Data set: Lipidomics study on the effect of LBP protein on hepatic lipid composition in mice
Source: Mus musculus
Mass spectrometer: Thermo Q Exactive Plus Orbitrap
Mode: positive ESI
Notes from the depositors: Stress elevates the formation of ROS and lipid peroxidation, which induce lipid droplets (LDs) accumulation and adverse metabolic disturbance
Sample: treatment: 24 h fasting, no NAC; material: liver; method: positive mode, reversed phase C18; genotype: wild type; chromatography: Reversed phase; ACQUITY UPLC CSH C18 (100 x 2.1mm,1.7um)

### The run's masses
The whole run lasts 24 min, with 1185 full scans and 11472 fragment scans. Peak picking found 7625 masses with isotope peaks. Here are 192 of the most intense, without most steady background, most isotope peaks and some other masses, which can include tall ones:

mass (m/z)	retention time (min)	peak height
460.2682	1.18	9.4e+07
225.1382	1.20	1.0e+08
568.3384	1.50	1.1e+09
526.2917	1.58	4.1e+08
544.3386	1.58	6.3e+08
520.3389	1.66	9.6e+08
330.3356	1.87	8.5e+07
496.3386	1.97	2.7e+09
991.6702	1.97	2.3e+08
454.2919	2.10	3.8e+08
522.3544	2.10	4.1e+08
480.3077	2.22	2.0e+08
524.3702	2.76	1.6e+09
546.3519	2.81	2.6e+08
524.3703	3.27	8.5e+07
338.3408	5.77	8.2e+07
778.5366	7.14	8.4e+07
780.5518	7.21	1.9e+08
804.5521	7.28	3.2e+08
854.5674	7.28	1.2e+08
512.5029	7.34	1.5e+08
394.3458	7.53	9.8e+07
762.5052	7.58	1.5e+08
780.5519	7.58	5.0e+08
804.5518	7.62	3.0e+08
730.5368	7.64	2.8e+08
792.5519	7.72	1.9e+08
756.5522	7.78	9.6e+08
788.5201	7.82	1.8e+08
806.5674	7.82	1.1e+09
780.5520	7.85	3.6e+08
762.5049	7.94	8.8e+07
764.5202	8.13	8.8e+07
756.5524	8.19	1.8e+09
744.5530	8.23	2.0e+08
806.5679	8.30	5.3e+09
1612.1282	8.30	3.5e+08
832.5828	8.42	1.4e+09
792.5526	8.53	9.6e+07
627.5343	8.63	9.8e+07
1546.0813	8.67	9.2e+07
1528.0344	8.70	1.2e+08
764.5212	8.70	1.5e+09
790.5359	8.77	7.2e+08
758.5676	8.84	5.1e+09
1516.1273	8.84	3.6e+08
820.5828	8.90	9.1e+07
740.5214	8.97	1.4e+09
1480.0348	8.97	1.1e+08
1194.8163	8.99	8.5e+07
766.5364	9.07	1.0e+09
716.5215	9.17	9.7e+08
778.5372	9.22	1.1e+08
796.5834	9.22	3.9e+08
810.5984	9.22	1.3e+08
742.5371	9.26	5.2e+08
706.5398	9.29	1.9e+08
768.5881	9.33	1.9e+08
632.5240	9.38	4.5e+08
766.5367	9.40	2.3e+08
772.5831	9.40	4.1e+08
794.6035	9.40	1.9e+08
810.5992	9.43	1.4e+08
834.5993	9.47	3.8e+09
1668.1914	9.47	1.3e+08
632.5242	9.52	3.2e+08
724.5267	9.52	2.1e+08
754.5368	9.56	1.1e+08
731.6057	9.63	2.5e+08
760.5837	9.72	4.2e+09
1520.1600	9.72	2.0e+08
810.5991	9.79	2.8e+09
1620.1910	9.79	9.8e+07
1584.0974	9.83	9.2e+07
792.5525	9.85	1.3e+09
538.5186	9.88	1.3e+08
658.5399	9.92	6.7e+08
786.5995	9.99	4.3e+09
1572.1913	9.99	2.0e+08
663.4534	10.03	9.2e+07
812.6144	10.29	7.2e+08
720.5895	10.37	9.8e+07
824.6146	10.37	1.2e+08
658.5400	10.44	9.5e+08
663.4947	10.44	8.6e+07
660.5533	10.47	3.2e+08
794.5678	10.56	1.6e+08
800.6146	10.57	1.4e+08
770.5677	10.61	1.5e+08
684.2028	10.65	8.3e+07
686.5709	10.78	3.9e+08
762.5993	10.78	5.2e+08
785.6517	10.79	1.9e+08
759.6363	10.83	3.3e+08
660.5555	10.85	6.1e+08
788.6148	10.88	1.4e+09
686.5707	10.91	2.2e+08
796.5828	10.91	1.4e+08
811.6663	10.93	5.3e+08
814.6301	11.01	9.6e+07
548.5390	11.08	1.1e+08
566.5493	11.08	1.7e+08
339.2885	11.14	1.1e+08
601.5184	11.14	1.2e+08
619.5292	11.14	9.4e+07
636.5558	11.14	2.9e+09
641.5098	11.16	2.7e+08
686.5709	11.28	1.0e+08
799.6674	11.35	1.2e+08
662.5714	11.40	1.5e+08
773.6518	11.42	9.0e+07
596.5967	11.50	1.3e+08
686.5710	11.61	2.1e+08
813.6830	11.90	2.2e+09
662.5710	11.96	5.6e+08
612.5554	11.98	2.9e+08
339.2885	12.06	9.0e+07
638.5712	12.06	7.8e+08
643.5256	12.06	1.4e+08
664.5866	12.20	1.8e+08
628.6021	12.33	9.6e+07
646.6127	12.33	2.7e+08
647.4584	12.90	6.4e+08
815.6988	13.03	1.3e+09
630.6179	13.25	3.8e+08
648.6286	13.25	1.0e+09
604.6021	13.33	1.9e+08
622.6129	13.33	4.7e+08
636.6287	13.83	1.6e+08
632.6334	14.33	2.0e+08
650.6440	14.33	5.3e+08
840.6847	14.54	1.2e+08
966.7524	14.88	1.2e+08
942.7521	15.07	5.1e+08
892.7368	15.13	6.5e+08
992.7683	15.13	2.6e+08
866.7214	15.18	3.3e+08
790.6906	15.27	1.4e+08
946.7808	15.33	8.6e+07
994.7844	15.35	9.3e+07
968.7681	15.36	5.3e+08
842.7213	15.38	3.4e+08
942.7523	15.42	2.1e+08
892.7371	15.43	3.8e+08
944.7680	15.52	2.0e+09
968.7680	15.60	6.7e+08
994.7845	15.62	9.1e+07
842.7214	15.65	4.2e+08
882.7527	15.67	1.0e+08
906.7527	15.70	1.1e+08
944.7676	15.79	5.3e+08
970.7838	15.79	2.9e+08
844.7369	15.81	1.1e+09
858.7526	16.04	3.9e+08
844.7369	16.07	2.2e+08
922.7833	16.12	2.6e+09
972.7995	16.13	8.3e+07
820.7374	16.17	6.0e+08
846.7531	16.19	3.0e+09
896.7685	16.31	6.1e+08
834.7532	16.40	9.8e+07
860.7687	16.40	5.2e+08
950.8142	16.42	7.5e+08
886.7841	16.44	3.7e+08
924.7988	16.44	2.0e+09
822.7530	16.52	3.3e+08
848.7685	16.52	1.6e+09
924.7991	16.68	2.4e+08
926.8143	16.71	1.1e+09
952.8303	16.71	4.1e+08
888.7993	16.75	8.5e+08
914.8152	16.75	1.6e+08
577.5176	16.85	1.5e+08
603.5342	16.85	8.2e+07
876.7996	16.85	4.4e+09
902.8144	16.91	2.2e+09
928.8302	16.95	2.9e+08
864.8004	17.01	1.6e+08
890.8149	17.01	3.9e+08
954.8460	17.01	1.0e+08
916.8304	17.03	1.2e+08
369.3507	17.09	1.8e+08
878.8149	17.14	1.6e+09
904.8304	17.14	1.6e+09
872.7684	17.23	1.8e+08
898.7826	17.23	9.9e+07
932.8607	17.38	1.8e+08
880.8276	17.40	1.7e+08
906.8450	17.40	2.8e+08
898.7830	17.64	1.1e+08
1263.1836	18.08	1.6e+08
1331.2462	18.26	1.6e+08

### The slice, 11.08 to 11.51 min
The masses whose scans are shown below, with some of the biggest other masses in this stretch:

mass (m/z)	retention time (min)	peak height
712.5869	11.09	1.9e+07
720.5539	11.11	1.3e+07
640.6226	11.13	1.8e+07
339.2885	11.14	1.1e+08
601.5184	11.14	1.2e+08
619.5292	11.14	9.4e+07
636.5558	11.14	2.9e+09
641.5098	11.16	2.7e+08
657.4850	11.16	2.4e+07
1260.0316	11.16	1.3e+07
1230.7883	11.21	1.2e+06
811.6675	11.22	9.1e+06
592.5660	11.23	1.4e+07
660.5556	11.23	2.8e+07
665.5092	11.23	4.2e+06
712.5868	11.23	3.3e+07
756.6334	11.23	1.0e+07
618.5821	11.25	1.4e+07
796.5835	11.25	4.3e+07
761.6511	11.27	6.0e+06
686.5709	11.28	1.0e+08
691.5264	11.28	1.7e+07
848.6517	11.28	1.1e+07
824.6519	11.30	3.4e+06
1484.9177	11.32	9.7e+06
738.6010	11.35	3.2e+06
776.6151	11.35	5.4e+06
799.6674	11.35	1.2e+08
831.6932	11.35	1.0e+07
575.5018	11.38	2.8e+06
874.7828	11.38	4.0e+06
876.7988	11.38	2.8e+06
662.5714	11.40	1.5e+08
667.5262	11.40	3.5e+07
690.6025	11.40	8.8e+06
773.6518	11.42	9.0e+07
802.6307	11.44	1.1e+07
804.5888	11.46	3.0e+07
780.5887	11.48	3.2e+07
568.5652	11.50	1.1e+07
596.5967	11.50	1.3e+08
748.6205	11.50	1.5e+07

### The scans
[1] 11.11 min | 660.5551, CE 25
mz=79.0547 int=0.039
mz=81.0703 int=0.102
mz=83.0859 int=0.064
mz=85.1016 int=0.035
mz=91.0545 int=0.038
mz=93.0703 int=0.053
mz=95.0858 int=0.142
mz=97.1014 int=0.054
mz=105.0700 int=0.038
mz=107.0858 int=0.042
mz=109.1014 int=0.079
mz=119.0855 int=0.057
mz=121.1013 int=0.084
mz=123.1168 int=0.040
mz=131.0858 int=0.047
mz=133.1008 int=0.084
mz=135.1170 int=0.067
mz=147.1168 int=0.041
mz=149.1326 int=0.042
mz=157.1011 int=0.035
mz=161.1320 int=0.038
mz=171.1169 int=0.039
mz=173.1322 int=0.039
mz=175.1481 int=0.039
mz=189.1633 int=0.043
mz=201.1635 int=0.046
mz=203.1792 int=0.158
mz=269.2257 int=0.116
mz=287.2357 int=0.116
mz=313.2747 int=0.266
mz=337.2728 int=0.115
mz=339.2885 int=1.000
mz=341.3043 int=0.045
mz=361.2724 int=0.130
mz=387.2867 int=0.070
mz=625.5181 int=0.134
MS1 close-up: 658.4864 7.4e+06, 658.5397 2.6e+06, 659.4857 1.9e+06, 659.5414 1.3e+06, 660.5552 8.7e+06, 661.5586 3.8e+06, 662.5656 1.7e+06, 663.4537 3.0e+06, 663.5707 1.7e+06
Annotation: Level 3: DG 18:1_20:4 | C41H70O5 | [M+NH4]+. Double-bond positions are not determined.

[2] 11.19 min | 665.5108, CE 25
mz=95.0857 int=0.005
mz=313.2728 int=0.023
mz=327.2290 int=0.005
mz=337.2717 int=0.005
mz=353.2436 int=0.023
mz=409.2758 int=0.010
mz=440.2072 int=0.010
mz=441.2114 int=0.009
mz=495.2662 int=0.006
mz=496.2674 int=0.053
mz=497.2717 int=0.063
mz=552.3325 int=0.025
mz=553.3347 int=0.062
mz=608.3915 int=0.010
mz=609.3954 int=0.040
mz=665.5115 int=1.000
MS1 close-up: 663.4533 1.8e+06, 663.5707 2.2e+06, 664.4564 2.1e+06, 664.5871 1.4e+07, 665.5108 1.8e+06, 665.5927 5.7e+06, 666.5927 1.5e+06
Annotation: Elutes with scan 1, and the two masses fit one molecule, C41H70O5, as [M+NH4]+ there and [M+Na]+ here. So this ion is probably C41H70NaO5+.

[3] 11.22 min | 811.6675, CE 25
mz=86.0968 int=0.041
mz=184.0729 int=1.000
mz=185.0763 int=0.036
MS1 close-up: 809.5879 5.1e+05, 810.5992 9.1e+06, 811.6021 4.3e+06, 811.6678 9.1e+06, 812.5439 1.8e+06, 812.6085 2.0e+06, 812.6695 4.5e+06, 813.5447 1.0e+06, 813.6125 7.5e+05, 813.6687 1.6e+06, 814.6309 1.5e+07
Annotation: A weak lead: SM 42:3;O2, C47H91N2O6P, [M+H]+. (p = 0.57)

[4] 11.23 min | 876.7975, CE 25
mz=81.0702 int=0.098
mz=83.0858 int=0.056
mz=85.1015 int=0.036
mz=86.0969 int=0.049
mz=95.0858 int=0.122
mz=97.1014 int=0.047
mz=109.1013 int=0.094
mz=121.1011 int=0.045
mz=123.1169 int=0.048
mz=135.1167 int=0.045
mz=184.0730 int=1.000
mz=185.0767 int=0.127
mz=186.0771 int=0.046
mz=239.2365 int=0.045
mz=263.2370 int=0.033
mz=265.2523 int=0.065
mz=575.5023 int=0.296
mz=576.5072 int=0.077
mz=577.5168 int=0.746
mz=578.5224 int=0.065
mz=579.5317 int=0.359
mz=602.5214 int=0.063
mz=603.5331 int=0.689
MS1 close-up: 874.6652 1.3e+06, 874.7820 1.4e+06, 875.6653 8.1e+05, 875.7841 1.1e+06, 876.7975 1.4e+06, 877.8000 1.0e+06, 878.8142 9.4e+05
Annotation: Lipid: TG 52:2 (C55H102O6, [M+NH4]+). Only the total of carbons and double bonds is known.

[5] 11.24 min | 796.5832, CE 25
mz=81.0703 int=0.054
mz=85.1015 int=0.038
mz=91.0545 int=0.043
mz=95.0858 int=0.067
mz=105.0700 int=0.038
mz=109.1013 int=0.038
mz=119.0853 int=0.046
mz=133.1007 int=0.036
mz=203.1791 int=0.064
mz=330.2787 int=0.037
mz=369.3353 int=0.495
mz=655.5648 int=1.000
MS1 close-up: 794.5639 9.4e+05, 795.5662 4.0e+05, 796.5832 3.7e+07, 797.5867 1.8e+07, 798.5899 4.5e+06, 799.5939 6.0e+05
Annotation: Fragments are those of a phosphatidylethanolamine. Mass fits PE 40:4, C45H82NO8P, as [M+H]+. Sum composition; the individual chains are not resolved.

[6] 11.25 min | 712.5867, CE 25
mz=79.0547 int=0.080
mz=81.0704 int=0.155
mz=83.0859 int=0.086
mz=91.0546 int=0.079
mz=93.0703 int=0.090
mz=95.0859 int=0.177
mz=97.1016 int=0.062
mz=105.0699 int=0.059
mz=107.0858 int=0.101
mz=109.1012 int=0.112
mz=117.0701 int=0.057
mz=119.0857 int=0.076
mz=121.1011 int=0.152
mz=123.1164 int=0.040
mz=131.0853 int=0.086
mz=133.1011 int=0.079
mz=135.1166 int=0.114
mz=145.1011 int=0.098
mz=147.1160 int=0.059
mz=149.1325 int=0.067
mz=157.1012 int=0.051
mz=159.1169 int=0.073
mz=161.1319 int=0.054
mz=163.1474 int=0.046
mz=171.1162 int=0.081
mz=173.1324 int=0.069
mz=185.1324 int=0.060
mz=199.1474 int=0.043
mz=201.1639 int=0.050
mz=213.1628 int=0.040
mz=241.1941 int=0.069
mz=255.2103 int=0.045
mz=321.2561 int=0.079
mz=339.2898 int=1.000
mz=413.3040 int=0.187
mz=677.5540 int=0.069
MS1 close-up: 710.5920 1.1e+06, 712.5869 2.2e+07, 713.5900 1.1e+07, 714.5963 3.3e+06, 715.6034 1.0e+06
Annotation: Fragments are those of a diacylglycerol. Mass fits DG 18:1_24:6, C45H74O5, as [M+NH4]+. Double-bond positions are not determined.

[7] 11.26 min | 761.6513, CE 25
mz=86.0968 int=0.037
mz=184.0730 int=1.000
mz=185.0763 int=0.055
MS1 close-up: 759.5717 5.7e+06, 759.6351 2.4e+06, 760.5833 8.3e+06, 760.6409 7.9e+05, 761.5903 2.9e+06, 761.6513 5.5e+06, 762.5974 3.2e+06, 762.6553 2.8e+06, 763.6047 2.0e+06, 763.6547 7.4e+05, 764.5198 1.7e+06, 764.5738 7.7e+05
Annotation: Likely formula C43H89N2O6P ([M+H]+, ion C43H90N2O6P+). (p = 0.95) Likely class: Sphingolipids.

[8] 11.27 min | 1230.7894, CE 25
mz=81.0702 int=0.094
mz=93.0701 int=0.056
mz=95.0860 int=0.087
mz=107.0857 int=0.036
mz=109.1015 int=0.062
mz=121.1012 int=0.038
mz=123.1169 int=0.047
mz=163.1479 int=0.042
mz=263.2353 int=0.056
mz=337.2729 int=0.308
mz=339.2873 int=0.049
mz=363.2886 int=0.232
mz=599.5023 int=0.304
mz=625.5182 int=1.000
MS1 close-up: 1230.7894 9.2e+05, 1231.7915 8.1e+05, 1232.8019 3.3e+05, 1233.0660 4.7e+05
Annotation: Best ion formula, uncertain: C65H118NO16P2+. This ion alone may not settle the call. Much of the strong signal is not assigned to this ion.

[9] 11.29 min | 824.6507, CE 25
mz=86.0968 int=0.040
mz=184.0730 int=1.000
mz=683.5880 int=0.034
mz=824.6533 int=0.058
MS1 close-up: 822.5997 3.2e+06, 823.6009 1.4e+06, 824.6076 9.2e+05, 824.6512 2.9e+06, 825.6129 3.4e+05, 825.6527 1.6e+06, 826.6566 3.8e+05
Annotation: ether phosphatidylcholine; PC O-40:4; C48H90NO7P; [M+H]+. Sum composition; the individual chains are not resolved.

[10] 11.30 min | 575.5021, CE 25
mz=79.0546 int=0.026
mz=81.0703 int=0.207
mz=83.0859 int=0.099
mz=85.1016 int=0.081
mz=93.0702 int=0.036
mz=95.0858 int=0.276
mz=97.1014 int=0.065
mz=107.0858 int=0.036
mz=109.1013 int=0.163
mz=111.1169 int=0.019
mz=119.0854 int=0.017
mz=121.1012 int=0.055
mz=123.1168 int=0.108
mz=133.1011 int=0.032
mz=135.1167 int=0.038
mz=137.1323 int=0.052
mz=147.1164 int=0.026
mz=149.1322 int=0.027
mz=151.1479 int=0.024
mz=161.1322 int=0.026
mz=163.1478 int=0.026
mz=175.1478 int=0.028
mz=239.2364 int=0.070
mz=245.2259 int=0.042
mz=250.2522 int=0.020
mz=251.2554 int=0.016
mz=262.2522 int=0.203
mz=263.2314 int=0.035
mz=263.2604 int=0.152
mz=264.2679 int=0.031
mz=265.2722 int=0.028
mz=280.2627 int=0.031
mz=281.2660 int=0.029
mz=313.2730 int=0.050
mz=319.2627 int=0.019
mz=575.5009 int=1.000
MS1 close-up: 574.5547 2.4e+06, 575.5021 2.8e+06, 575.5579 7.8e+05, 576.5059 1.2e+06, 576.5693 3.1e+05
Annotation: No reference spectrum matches. Formula: undetermined. Small ions: 123.1168 C9H15+, 109.1013 C8H13+, 95.0858 C7H11+, 83.0859 C6H11+, 81.0703 C6H9+.

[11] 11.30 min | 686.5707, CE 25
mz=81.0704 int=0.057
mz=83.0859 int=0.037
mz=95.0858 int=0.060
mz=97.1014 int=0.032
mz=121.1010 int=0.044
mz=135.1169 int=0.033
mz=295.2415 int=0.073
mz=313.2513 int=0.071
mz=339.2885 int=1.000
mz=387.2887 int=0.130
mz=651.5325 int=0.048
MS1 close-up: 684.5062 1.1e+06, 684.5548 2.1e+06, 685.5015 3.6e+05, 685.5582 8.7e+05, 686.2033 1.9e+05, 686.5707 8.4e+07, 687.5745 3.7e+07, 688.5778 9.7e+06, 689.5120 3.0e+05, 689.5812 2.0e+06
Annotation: [M+NH4]+ of DG 18:1_22:5, C43H72O5 (rule-based lipid annotation).

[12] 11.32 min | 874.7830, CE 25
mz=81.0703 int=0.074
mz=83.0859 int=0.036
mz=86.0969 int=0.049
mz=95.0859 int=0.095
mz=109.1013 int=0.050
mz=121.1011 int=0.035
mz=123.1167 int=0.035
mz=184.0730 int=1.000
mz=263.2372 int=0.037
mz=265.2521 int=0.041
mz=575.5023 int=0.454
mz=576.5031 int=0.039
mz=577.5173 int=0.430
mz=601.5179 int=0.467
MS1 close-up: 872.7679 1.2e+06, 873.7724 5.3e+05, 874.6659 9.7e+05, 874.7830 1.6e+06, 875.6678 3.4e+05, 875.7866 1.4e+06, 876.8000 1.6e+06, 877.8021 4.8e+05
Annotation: triacylglycerol; TG 52:3; C55H100O6; [M+NH4]+.

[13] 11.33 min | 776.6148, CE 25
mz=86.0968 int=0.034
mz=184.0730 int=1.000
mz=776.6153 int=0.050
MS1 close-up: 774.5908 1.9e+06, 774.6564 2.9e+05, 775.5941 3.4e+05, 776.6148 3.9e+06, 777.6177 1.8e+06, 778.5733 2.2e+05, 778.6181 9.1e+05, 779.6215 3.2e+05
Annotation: [M+H]+ of PC 35:0, C43H86NO8P. (p = 1.00)

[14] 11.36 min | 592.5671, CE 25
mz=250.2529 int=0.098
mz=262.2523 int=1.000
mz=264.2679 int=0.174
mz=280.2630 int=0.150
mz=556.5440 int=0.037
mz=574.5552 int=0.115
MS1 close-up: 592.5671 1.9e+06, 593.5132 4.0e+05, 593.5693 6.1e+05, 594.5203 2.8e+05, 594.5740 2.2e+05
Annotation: Probably Cer 38:2;O2, C38H73NO3, as [M+H]+. (p = 0.70)

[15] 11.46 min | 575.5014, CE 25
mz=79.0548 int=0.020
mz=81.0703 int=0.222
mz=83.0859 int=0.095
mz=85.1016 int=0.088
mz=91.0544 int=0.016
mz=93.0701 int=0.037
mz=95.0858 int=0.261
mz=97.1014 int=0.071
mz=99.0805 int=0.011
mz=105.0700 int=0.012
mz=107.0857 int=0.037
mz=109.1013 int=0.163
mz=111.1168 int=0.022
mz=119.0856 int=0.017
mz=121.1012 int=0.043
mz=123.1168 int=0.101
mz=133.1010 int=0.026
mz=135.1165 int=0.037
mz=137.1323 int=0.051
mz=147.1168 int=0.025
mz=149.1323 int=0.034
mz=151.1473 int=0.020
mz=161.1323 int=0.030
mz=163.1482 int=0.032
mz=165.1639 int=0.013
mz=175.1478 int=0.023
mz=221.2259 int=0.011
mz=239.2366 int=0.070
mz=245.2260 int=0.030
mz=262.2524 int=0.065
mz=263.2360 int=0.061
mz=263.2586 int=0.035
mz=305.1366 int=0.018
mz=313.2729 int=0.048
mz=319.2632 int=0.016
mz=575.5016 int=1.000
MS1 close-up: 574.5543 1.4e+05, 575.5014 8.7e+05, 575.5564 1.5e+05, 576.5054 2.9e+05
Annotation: Likely formula C37H68O5 ([M+H-H2O]+, ion C37H67O4+). (p = 0.89) Likely class: Glycerolipids. A better scan would help confirm this.

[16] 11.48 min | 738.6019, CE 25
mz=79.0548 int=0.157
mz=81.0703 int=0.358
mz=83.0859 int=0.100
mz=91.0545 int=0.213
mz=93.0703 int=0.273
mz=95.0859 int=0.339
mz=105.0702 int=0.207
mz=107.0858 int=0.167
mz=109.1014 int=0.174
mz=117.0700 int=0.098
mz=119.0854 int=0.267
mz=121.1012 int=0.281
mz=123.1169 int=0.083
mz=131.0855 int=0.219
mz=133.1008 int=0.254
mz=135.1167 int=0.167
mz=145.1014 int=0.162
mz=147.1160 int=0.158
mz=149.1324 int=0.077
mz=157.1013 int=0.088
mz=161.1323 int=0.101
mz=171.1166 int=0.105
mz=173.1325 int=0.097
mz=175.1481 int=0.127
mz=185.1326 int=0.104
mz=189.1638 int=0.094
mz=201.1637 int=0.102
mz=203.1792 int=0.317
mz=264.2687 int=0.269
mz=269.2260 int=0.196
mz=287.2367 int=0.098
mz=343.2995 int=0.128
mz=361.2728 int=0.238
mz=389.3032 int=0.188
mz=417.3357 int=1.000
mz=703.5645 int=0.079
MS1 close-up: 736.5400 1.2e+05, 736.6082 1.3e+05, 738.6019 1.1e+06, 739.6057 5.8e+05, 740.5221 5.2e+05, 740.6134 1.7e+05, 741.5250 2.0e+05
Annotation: Best ion formula, uncertain: C47H80NO5+. (p = 0.86) Likely class: Glycerolipids.

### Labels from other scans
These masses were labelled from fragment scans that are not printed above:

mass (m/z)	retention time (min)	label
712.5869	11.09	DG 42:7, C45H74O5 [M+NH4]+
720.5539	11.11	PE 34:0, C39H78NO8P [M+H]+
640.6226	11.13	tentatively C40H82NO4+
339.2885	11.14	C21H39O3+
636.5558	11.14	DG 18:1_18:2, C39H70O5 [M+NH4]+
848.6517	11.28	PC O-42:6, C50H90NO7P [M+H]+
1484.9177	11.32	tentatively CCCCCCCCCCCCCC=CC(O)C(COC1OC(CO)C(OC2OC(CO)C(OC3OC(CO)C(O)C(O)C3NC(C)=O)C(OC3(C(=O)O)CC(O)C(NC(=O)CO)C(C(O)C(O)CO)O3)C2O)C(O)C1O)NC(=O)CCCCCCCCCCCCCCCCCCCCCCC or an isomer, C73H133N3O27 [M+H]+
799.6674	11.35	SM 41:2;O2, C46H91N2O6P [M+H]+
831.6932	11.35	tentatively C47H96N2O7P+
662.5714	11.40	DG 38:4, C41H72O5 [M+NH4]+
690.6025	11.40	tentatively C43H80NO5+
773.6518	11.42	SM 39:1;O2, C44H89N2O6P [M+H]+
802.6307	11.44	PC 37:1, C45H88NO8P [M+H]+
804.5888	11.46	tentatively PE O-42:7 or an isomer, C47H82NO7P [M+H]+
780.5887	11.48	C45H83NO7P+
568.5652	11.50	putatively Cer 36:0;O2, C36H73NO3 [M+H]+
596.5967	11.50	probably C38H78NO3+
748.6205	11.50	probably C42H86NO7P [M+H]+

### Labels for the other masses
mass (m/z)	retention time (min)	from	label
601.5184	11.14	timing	probably [M+H-H2O]+ of the molecule that gives 636.5558 (DG 18:1_18:2)
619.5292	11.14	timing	probably [M+H]+ of the molecule that gives 636.5558 (DG 18:1_18:2)
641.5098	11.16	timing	probably [M+Na]+ of the molecule that gives 636.5558 (DG 18:1_18:2)
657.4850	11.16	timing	probably [M+K]+ of the molecule that gives 636.5558 (DG 18:1_18:2)
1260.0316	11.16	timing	probably [2M+Na]+ of the molecule that gives 636.5558 (DG 18:1_18:2)
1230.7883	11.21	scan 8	tentatively C65H118NO16P2+ (the spectrum may be mixed)
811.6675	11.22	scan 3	tentatively SM 42:3;O2, C47H91N2O6P [M+H]+
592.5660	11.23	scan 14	likely Cer 38:2;O2, C38H73NO3 [M+H]+
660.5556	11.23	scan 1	DG 18:1_20:4, C41H70O5 [M+NH4]+
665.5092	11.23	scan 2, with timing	probably [M+Na]+ of the molecule that gives 660.5556 (DG 18:1_20:4)
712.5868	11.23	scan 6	DG 18:1_24:6, C45H74O5 [M+NH4]+
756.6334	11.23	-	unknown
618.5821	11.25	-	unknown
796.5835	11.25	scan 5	PE 40:4, C45H82NO8P [M+H]+
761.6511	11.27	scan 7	probably C43H89N2O6P [M+H]+
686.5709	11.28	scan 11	DG 18:1_22:5, C43H72O5 [M+NH4]+
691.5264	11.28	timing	probably [M+Na]+ of the molecule that gives 686.5709 (DG 18:1_22:5)
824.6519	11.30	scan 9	PC O-40:4, C48H90NO7P [M+H]+
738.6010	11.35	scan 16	tentatively C47H80NO5+
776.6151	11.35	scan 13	PC 35:0, C43H86NO8P [M+H]+
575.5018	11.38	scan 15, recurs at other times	probably C37H68O5 [M+H-H2O]+ (perhaps background, or a peak's tail)
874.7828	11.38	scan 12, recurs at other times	TG 52:3, C55H100O6 [M+NH4]+ (perhaps background, or a peak's tail)
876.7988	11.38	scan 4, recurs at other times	TG 52:2, C55H102O6 [M+NH4]+ (perhaps background, or a peak's tail)
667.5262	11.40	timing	probably [M+Na]+ of the molecule that gives 662.5714 (DG 38:4)

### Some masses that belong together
- At 11.14 min, 6 masses probably come from one molecule, DG 18:1_18:2 (C39H70O5): 636.5558 [M+NH4]+, 619.5292 [M+H]+, 641.5098 [M+Na]+, 657.4850 [M+K]+, 601.5184 [M+H-H2O]+ and 1260.0316 [2M+Na]+.
- At 11.23 min, 2 masses probably come from one molecule, DG 18:1_20:4 (C41H70O5): 660.5556 [M+NH4]+ and 665.5092 [M+Na]+.
- At 11.28 min, 2 masses probably come from one molecule, DG 18:1_22:5 (C43H72O5): 686.5709 [M+NH4]+ and 691.5264 [M+Na]+.
- At 11.40 min, 2 masses probably come from one molecule, DG 38:4 (C41H72O5): 662.5714 [M+NH4]+ and 667.5262 [M+Na]+.